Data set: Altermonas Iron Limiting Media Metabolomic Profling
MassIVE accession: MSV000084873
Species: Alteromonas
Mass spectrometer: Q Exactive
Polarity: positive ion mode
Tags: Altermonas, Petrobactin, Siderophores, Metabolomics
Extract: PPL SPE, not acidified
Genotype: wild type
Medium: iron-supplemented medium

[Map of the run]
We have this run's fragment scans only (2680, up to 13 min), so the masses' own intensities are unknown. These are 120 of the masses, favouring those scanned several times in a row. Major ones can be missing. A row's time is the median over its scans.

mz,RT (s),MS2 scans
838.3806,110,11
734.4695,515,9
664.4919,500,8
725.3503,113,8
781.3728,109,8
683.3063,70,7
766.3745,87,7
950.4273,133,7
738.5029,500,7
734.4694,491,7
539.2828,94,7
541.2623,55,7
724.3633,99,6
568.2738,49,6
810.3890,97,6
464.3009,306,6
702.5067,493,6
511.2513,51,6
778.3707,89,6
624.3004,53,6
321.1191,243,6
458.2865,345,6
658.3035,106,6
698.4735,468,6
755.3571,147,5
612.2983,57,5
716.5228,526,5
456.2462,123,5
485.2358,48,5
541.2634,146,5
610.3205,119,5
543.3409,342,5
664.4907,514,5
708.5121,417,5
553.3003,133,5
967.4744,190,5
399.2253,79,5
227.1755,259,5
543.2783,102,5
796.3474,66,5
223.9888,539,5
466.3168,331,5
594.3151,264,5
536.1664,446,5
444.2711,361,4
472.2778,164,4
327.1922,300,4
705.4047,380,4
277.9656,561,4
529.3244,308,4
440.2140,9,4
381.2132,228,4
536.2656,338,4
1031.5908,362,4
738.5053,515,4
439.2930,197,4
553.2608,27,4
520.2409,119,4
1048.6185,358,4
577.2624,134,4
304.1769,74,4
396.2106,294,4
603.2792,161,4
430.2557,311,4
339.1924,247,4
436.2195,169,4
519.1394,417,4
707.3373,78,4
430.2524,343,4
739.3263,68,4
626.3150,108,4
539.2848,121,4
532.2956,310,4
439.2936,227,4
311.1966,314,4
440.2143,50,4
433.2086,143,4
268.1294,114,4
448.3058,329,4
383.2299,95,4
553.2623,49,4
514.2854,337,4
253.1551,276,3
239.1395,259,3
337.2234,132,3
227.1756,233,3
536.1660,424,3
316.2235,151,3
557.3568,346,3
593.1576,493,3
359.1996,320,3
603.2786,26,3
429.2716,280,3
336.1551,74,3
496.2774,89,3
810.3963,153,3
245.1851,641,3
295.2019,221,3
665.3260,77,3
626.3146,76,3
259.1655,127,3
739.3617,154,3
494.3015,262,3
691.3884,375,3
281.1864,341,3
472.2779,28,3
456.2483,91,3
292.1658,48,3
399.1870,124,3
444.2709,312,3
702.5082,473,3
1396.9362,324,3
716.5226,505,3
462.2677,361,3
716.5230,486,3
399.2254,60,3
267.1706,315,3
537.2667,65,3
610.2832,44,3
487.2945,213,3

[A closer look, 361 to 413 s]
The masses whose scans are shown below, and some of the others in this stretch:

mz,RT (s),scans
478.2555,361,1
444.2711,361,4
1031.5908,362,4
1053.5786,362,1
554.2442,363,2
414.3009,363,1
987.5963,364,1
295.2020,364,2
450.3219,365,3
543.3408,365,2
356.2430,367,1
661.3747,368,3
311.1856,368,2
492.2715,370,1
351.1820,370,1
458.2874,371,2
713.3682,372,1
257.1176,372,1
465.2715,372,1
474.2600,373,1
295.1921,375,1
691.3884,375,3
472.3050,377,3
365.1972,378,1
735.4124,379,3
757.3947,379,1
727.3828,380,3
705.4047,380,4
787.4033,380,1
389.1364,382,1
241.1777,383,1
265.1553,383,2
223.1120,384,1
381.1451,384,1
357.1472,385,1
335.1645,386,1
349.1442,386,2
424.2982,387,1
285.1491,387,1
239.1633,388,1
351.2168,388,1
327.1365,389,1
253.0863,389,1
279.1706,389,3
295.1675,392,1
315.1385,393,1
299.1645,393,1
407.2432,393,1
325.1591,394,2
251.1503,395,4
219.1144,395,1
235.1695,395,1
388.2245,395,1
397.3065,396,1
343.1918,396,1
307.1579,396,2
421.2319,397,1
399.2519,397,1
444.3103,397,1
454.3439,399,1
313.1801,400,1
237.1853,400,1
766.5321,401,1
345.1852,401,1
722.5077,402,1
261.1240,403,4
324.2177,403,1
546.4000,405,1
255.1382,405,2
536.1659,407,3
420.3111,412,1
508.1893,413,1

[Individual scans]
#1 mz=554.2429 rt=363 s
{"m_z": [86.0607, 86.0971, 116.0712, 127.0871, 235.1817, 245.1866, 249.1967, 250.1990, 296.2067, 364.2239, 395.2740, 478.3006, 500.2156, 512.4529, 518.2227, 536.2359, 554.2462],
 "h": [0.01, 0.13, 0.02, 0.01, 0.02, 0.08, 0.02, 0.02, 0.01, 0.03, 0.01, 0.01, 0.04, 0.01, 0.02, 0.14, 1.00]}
Losses from the precursor: 2 H2O to 518.2227. Small ions: 127.0871 C6H11N2O+, 116.0712 C5H10NO2+, 86.0971 C5H12N+, 86.0607 C4H8NO+. Often a marker: 86.0971 (leucine or isoleucine immonium); isomers are possible.

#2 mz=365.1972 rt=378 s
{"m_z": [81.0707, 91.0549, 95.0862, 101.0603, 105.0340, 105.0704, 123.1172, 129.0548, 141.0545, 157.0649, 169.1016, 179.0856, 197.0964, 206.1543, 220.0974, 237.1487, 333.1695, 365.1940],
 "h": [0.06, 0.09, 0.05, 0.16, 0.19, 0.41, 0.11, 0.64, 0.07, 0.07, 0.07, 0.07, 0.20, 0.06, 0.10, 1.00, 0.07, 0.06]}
Small ions: 169.1016 C13H13+, 129.0548 C6H9O3+, 123.1172 C9H15+, 105.0704 C8H9+, 101.0603 C5H9O2+, 91.0549 C7H7+. Ranked ion formulas (unconfirmed): C20H29O6+, score 0.46.

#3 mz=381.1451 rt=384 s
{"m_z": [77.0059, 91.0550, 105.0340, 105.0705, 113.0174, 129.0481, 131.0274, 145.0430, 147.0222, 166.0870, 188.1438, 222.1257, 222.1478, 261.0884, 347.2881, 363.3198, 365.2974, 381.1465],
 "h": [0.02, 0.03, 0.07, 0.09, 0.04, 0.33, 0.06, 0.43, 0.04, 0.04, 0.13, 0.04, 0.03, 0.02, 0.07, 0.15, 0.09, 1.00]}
Best ion formula, uncertain: C24H22NaO3+. This ion alone may not settle the call.

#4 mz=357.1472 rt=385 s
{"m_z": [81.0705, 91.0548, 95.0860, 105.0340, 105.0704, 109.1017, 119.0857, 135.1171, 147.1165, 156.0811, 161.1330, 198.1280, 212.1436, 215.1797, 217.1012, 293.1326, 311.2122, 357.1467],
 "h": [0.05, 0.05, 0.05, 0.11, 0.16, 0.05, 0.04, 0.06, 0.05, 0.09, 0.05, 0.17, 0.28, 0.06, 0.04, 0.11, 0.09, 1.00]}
Ion formula C22H22NaO3+; adduct and structure open. This ion alone may not settle the call.

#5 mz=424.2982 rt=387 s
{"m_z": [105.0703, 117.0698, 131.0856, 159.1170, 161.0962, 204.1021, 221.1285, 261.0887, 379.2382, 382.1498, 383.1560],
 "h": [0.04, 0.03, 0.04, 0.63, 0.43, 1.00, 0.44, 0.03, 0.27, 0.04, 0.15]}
Best ion formula, uncertain: C26H38N3O2+.
Peak formulas, by exact mass:
  379.2382 C24H31N2O2+
  221.1285 C12H17N2O2+
  204.1021 C12H14NO2+
  161.0962 C11H13O+
  159.1170 C12H15+
  131.0856 C10H11+

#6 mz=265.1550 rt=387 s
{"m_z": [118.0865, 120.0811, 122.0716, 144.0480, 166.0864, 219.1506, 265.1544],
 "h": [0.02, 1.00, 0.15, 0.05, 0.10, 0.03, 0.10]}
Likely Phenylalanylvaline, CC(C)C(NC(=O)C(N)Cc1ccccc1)C(=O)O or a close isomer (C14H20N2O3, [M+H]+). Class: Carboxylic acids and derivatives.
Candidates for C14H20N2O3 [M+H]+, with the chance of each:
  38% Phenylalanylvaline, CC(C)C(NC(=O)C(N)Cc1ccccc1)C(=O)O
  62% not listed
Peak formulas, by exact mass:
  265.1544 precursor
  166.0864 C9H12NO2+
  120.0811 C8H10N+

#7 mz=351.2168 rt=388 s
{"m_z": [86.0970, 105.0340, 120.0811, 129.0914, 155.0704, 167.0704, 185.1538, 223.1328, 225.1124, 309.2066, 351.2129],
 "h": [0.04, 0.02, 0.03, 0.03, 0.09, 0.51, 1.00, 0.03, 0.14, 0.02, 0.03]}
Ion C20H31O5+, likely [M+H]+ of C20H30O5; structure open.
Peak formulas, by exact mass:
  351.2129 precursor
  225.1124 C12H17O4+
  185.1538 C11H21O2+
  167.0704 C9H11O3+
  155.0704 C8H11O3+

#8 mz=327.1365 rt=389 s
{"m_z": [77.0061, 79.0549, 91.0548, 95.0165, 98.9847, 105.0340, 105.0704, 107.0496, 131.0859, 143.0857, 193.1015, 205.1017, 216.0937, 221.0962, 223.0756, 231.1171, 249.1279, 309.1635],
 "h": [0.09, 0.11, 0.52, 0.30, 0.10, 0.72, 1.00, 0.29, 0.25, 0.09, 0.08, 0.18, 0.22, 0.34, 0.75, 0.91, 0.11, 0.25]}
Small ions: 143.0857 C11H11+, 131.0859 C10H11+, 107.0496 C7H7O+, 105.0704 C8H9+, 91.0548 C7H7+, 79.0549 C6H7+. Often a marker: 91.0548 (benzyl or tropylium); isomers are possible. Ranked ion formulas (unconfirmed): C15H23N2O4S+, score 0.12.

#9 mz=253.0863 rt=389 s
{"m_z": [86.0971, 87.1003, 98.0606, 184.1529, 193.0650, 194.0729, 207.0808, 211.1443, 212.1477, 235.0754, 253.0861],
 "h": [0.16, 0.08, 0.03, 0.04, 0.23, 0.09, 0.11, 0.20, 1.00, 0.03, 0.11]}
Losses from the precursor: CH2O2 to 207.0808, C2H4O2 to 193.0650. Small ions: 86.0971 C5H12N+. Often a marker: 86.0971 (leucine or isoleucine immonium); isomers are possible.

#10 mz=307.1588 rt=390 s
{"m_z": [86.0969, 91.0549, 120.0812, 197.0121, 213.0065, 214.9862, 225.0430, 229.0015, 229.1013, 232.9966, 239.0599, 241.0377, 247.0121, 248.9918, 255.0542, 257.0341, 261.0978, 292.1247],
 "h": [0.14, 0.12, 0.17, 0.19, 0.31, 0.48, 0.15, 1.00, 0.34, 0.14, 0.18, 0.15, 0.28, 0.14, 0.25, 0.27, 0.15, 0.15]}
Small ions: 120.0812 C8H10N+, 91.0549 C7H7+, 86.0969 C5H12N+. Often a marker: 120.0812 (phenylalanine immonium); isomers are possible.

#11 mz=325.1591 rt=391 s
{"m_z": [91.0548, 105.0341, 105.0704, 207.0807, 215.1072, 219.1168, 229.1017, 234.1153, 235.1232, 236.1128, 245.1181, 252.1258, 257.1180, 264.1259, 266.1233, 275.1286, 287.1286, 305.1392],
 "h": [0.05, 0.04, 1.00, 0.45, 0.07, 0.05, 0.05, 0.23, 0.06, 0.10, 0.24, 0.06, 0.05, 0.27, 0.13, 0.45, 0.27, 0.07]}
Ion formula C24H21O+; adduct and structure open. A better scan would help confirm this. Some main peaks are unassigned, so the spectrum may be mixed.

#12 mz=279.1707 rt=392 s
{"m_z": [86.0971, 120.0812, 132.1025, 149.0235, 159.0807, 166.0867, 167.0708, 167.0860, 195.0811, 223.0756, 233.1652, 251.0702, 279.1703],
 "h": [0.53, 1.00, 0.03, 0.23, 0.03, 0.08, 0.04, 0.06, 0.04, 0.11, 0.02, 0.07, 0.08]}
Ion C15H23N2O3+, likely [M+H]+ of C15H22N2O3; structure open. Class: Carboxylic acids and derivatives.
Candidates for C15H22N2O3 [M+H]+, with the chance of each:
  12% H-Leu-Phe-OH, CC(C)CC(N)C(=O)NC(Cc1ccccc1)C(=O)O
  6% H-Phe-Leu-OH, CC(C)CC(NC(=O)C(N)Cc1ccccc1)C(=O)O
  5% H-Ile-Phe, CCC(C)C(N)C(=O)NC(Cc1ccccc1)C(=O)O
  3% Phenylalanylisoleucine, CCC(C)C(NC(=O)C(N)Cc1ccccc1)C(=O)O
  74% not listed
Peak formulas, by exact mass:
  279.1703 precursor
  167.0860 C13H11+
  166.0867 C9H12NO2+
  149.0235 C8H5O3+
  120.0812 C8H10N+
  86.0971 C5H12N+

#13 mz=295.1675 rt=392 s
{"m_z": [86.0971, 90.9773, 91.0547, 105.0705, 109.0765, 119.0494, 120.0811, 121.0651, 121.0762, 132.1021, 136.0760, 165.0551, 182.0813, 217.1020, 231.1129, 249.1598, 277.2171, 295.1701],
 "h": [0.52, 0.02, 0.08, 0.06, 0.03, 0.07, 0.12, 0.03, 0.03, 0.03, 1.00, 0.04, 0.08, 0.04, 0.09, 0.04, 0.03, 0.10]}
Small ions: 136.0760 C8H10NO+, 120.0811 C8H10N+, 105.0705 C8H9+, 91.0547 C7H7+, 86.0971 C5H12N+. Often a marker: 136.0760 (tyrosine immonium), 86.0971 (leucine or isoleucine immonium); isomers are possible. Ranked ion formulas (unconfirmed): C15H24ClN4+, score 0.15.

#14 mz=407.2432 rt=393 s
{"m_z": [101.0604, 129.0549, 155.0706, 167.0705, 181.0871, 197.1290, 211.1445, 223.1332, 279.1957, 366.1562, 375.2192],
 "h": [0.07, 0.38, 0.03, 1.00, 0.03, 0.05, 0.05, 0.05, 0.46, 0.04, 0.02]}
Small ions: 129.0549 C6H9O3+, 101.0604 C5H9O2+.

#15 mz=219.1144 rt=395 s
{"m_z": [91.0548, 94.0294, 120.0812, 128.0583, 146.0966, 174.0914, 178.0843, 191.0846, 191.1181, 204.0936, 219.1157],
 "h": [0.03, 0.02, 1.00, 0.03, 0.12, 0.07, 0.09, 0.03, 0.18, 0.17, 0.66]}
Small ions: 146.0966 C10H12N+, 120.0812 C8H10N+. Often a marker: 120.0812 (phenylalanine immonium); isomers are possible.

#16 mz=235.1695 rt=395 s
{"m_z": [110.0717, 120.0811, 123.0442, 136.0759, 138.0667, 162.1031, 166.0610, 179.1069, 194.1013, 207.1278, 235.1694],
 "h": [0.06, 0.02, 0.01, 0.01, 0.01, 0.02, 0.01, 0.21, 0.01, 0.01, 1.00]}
Losses from the precursor: C4H8 to 179.1069. Small ions: 162.1031 C9H12N3+. Ranked ion formulas (unconfirmed): C15H23O2+, score 0.13.

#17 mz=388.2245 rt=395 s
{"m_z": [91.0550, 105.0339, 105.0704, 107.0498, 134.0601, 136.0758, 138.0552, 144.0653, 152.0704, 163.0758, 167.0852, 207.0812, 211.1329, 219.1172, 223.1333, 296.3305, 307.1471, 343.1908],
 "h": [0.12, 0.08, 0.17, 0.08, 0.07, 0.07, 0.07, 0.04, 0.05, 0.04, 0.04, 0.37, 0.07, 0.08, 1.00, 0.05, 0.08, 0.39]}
Small ions: 138.0552 C7H8NO2+, 136.0758 C8H10NO+, 107.0498 C7H7O+, 105.0704 C8H9+, 91.0550 C7H7+.

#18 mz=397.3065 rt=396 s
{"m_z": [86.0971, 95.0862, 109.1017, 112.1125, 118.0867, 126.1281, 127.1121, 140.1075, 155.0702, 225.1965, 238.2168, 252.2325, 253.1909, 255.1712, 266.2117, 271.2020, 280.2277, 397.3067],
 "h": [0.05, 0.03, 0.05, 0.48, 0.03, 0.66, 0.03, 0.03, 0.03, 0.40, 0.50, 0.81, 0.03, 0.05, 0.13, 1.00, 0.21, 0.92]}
Ion C22H41N2O4+, likely [M+H]+ of C22H40N2O4; structure open. Class: Carboxylic acids and derivatives.
Peak formulas, by exact mass:
  397.3067 precursor
  280.2277 C17H30NO2+
  271.2020 C14H27N2O3+
  266.2117 C16H28NO2+
  255.1712 C13H23N2O3+
  252.2325 C16H30NO+
  238.2168 C15H28NO+
  225.1965 C13H25N2O+
  126.1281 C8H16N+
  112.1125 C7H14N+
  109.1017 C8H13+
  86.0971 C5H12N+

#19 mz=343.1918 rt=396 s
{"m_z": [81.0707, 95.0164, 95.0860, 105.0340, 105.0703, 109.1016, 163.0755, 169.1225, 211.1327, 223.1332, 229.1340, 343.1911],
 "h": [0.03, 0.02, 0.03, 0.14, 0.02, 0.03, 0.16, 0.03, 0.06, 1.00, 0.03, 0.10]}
Best ion formula, uncertain: C21H27O4+.
Peak formulas, by exact mass:
  343.1911 precursor
  223.1332 C13H19O3+
  211.1327 C12H19O3+
  163.0755 C10H11O2+
  105.0340 C7H5O+

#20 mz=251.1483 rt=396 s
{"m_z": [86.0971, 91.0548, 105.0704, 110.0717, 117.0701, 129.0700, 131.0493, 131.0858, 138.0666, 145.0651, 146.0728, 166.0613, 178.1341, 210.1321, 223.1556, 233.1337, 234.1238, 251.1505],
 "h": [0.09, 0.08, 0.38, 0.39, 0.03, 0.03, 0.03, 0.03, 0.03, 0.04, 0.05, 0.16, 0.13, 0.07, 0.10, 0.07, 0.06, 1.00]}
Ion C12H19N4O2+, likely [M+H]+ of C12H18N4O2; structure open.
Peak formulas, by exact mass:
  251.1505 precursor
  234.1238 C12H16N3O2+
  223.1556 C11H19N4O+
  178.1341 C10H16N3+
  166.0613 C7H8N3O2+
  146.0728 C10H10O+•
  145.0651 C10H9O+
  138.0666 C6H8N3O+
  131.0858 C10H11+
  131.0493 C9H7O+
  129.0700 C10H9+
  117.0701 C9H9+
  110.0717 C5H8N3+
  105.0704 C8H9+
  91.0548 C7H7+
  86.0971 C5H12N+

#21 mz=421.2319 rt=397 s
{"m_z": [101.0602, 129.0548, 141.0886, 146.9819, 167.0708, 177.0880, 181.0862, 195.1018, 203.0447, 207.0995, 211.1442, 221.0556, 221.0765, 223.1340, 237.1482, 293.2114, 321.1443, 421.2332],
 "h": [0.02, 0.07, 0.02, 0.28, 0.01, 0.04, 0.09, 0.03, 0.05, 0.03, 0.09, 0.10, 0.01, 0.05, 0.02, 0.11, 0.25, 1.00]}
[M+Na]+ of C18H39O7P, probably Tri(butoxyethyl)phosphate, CCCCOCCOP(=O)(OCCOCCCC)OCCOCCCC. Class: Organic phosphoric acids and derivatives.
Candidates for C18H39O7P [M+Na]+, with the chance of each:
  87% Tri(butoxyethyl)phosphate, CCCCOCCOP(=O)(OCCOCCCC)OCCOCCCC
  3% tris[2-(2-methylpropoxy)ethyl] phosphate, CC(C)COCCOP(=O)(OCCOCC(C)C)OCCOCC(C)C
  10% not listed
Peak formulas, by exact mass:
  421.2332 precursor
  321.1443 C12H27NaO6P+
  223.1340 C13H19O3+
  221.0556 C6H15NaO5P+
  203.0447 C6H13NaO4P+
  195.1018 C11H15O3+
  181.0862 C10H13O3+
  167.0708 C9H11O3+
  146.9819 C2H5NaO4P+
  141.0886 C6H14NaO2+
  129.0548 C6H9O3+
  101.0602 C5H9O2+

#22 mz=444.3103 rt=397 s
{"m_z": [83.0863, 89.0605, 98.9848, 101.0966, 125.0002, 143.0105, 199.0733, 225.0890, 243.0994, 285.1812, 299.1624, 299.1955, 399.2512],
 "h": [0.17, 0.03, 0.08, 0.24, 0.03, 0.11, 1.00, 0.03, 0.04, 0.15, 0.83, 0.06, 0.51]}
Ion C20H47NO7P+, likely [M+NH4]+ of C20H43O7P; structure open.
Candidates for C20H43O7P [M+NH4]+, with the chance of each:
  10% CCCCCCOCCOP(=O)(OCCOCCCC)OCCOCCCC (in silico)
  90% not listed
Peak formulas, by exact mass:
  399.2512 C18H40O7P+
  299.1624 C12H28O6P+
  199.0733 C6H16O5P+
  143.0105 C2H8O5P+
  101.0966 C6H13O+
  98.9848 H4O4P+
  83.0863 C6H11+

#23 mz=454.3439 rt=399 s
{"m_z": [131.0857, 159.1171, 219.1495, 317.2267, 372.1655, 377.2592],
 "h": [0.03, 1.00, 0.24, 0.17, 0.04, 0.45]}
Small ions: 159.1171 C12H15+. Ranked ion formulas (unconfirmed): C28H44N3O2+, score 0.31.

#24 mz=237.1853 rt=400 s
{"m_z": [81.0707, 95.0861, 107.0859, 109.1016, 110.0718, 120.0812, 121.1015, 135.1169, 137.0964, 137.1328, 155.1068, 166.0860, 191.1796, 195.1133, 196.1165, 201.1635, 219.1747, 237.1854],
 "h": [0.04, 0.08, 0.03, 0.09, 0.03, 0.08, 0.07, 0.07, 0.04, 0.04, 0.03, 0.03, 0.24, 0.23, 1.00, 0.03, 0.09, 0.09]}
Ion C15H25O2+, likely [M+H]+ of C15H24O2; structure open. Some main peaks are unassigned, so the spectrum may be mixed.

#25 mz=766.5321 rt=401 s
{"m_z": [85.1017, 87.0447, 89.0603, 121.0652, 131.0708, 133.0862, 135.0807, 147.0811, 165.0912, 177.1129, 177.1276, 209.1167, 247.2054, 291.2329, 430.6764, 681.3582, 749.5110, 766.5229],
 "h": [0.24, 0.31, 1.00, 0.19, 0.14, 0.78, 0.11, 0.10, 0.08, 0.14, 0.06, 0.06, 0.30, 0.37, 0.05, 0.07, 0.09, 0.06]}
[M+NH4]+ of C39H72O13; a weak lead is CCCCCCCCCc1ccc(OCCOCCOCCOCCOCCOCCOCCOCCOCCOCCOCCOCCO)cc1 or something close to it.
Candidates for C39H72O13 [M+NH4]+, with the chance of each:
  33% CCCCCCCCCc1ccc(OCCOCCOCCOCCOCCOCCOCCOCCOCCOCCOCCOCCO)cc1
  4% CCCCCCC(C)(C)c1ccc(OCCOCCOCCOCCOCCOCCOCCOCCOCCOCCOCCOCCO)cc1
  63% not listed
Peak formulas, by exact mass:
  291.2329 C19H31O2+
  247.2054 C17H27O+
  209.1167 C12H17O3+
  177.1276 C12H17O+
  177.1129 C8H17O4+
  165.0912 C10H13O2+
  147.0811 C10H11O+
  135.0807 C9H11O+
  133.0862 C6H13O3+
  131.0708 C6H11O3+
  121.0652 C8H9O+
  89.0603 C4H9O2+
  87.0447 C4H7O2+
  85.1017 C6H13+

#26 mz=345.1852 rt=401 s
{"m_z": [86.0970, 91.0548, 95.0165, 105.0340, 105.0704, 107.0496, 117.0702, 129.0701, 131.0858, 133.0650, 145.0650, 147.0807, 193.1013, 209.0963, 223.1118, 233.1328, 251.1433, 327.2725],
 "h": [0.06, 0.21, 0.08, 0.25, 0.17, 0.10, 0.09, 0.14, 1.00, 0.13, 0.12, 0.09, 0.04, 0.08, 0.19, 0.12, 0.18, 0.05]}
Best ion formula, uncertain: C24H25O2+.
Peak formulas, by exact mass:
  251.1433 C18H19O+
  233.1328 C18H17+
  223.1118 C16H15O+
  209.0963 C15H13O+
  147.0807 C10H11O+
  145.0650 C10H9O+
  133.0650 C9H9O+
  131.0858 C10H11+
  129.0701 C10H9+
  117.0702 C9H9+
  107.0496 C7H7O+
  105.0704 C8H9+
  105.0340 C7H5O+
  91.0548 C7H7+

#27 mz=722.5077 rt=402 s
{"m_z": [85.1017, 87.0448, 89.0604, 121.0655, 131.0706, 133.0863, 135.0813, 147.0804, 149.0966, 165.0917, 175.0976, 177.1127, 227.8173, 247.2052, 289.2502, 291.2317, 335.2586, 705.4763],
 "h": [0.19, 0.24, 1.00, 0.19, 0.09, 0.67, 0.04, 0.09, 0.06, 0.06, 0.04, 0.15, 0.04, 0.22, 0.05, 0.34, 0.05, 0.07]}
[M+NH4]+ of C37H68O12; a weak lead is CCCCCCCCCc1ccc(OCCOCCOCCOCCOCCOCCOCCOCCOCCOCCOCCO)cc1 or something close to it. Class: Phenol ethers.
Candidates for C37H68O12 [M+NH4]+, with the chance of each:
  34% CCCCCCCCCc1ccc(OCCOCCOCCOCCOCCOCCOCCOCCOCCOCCOCCO)cc1
  9% CCCCCCC(C)(C)c1ccc(OCCOCCOCCOCCOCCOCCOCCOCCOCCOCCOCCO)cc1
  4% CCC(C)CCC(CC)c1ccc(OCCOCCOCCOCCOCCOCCOCCOCCOCCOCCOCCO)cc1
  53% not listed
Peak formulas, by exact mass:
  335.2586 C21H35O3+
  291.2317 C19H31O2+
  247.2052 C17H27O+
  177.1127 C8H17O4+
  165.0917 C10H13O2+
  149.0966 C10H13O+
  147.0804 C10H11O+
  133.0863 C6H13O3+
  131.0706 C6H11O3+
  121.0655 C8H9O+
  89.0604 C4H9O2+
  87.0448 C4H7O2+
  85.1017 C6H13+

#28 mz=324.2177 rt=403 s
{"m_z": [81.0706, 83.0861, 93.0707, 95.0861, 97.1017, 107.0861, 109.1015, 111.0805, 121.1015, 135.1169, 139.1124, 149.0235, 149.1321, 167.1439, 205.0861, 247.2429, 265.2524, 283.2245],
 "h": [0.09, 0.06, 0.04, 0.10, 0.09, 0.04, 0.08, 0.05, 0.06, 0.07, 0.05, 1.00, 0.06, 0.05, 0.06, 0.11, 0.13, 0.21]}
Ion C18H30NO4+, likely [M+NH4]+ of C18H26O4; structure open.
Candidates for C18H26O4 [M+NH4]+, with the chance of each:
  11% 1-O-butyl 2-O-hexyl benzene-1,2-dicarboxylate, CCCCCCOC(=O)c1ccccc1C(=O)OCCCC
  3% Dipentyl phthalate, CCCCCOC(=O)c1ccccc1C(=O)OCCCCC
  86% not listed
Peak formulas, by exact mass:
  167.1439 C11H19O+
  149.1321 C11H17+
  149.0235 C8H5O3+
  139.1124 C9H15O+
  135.1169 C10H15+
  121.1015 C9H13+
  111.0805 C7H11O+
  109.1015 C8H13+
  107.0861 C8H11+
  97.1017 C7H13+
  95.0861 C7H11+
  93.0707 C7H9+
  83.0861 C6H11+
  81.0706 C6H9+

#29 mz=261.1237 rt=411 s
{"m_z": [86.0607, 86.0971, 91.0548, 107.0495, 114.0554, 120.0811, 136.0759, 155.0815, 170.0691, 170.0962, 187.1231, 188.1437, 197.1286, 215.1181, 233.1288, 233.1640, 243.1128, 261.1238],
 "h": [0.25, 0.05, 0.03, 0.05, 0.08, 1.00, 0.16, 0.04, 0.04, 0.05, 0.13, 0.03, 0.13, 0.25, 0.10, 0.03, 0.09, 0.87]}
Likely cyclo(-L-Phe-D-6-Hyp), O=C1C(Cc2ccccc2)N=C(O)C2(O)CCCN12 or a close isomer (C14H16N2O3, [M+H]+). Class: Carboxylic acids and derivatives.
Peak formulas, by exact mass:
  261.1238 precursor
  243.1128 C14H15N2O2+
  233.1288 C13H17N2O2+
  215.1181 C13H15N2O+
  187.1231 C12H15N2+
  170.0962 C12H12N+
  155.0815 C7H11N2O2+
  136.0759 C8H10NO+
  120.0811 C8H10N+
  114.0554 C5H8NO2+
  107.0495 C7H7O+
  86.0971 C5H12N+
  86.0607 C4H8NO+

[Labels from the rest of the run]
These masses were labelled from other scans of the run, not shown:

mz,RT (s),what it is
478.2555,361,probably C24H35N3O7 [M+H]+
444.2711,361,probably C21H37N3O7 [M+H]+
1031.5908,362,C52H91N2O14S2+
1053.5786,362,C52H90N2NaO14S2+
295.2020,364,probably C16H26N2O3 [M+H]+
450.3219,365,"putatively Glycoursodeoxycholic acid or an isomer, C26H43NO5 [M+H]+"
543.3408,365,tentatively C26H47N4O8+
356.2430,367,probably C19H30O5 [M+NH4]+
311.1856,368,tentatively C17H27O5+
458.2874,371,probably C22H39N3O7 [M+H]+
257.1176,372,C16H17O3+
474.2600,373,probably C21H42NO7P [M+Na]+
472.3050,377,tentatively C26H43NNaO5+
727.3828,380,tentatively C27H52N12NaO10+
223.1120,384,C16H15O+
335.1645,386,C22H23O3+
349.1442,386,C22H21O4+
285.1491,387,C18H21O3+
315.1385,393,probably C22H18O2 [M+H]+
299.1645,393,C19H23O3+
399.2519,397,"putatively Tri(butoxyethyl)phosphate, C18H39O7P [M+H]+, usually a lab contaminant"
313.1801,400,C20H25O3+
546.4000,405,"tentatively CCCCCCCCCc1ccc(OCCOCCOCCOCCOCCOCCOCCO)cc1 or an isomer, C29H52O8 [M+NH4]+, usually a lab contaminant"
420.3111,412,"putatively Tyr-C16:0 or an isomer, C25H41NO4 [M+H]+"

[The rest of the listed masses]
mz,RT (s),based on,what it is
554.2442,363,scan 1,not assigned
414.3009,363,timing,probably [M+H-2H2O]+ of the molecule that gives 450.3219 (putatively Glycoursodeoxycholic acid or an isomer)
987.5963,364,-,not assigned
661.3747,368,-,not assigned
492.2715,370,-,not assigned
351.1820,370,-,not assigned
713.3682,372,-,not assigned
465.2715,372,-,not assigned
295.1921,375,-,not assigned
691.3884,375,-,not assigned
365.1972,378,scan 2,not assigned
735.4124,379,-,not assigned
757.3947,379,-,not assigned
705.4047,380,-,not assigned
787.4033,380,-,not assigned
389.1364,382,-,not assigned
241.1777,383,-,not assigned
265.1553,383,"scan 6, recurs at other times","likely Phenylalanylvaline or an isomer, C14H20N2O3 [M+H]+ (perhaps background, or a peak's tail)"
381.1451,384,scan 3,tentatively C24H22NaO3+
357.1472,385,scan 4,probably C22H22NaO3+
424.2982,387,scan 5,tentatively C26H38N3O2+
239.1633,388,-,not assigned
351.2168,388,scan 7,probably C20H30O5 [M+H]+
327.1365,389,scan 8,not assigned
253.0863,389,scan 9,not assigned
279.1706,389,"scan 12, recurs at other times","probably C15H22N2O3 [M+H]+ (perhaps background, or a peak's tail)"
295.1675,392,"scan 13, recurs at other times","not assigned (perhaps background, or a peak's tail)"
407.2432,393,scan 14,not assigned
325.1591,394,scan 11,probably C24H21O+ (the spectrum may be mixed)
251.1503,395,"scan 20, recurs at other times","probably C12H18N4O2 [M+H]+ (perhaps background, or a peak's tail)"
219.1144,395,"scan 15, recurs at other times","not assigned (perhaps background, or a peak's tail)"
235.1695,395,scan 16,not assigned
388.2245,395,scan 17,not assigned
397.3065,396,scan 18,probably C22H40N2O4 [M+H]+
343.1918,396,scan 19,tentatively C21H27O4+
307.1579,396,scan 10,not assigned
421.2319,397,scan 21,"likely Tri(butoxyethyl)phosphate, C18H39O7P [M+Na]+, usually a lab contaminant"
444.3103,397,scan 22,probably C20H43O7P [M+NH4]+
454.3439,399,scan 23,not assigned
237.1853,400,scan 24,probably C15H24O2 [M+H]+ (the spectrum may be mixed)
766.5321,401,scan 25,"tentatively CCCCCCCCCc1ccc(OCCOCCOCCOCCOCCOCCOCCOCCOCCOCCOCCOCCO)cc1 or an isomer, C39H72O13 [M+NH4]+, usually a lab contaminant"
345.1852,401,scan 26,tentatively C24H25O2+
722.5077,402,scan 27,"tentatively CCCCCCCCCc1ccc(OCCOCCOCCOCCOCCOCCOCCOCCOCCOCCOCCO)cc1 or an isomer, C37H68O12 [M+NH4]+, usually a lab contaminant"
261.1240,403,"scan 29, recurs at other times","likely cyclo(-L-Phe-D-6-Hyp) or an isomer, C14H16N2O3 [M+H]+ (perhaps background, or a peak's tail)"
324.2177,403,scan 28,probably C18H26O4 [M+NH4]+
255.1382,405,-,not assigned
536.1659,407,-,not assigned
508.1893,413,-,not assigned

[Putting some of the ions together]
- At 365 s, 2 masses probably come from one molecule, putatively Glycoursodeoxycholic acid or an isomer (C26H43NO5): 450.3219 [M+H]+ and 414.3009 [M+H-2H2O]+.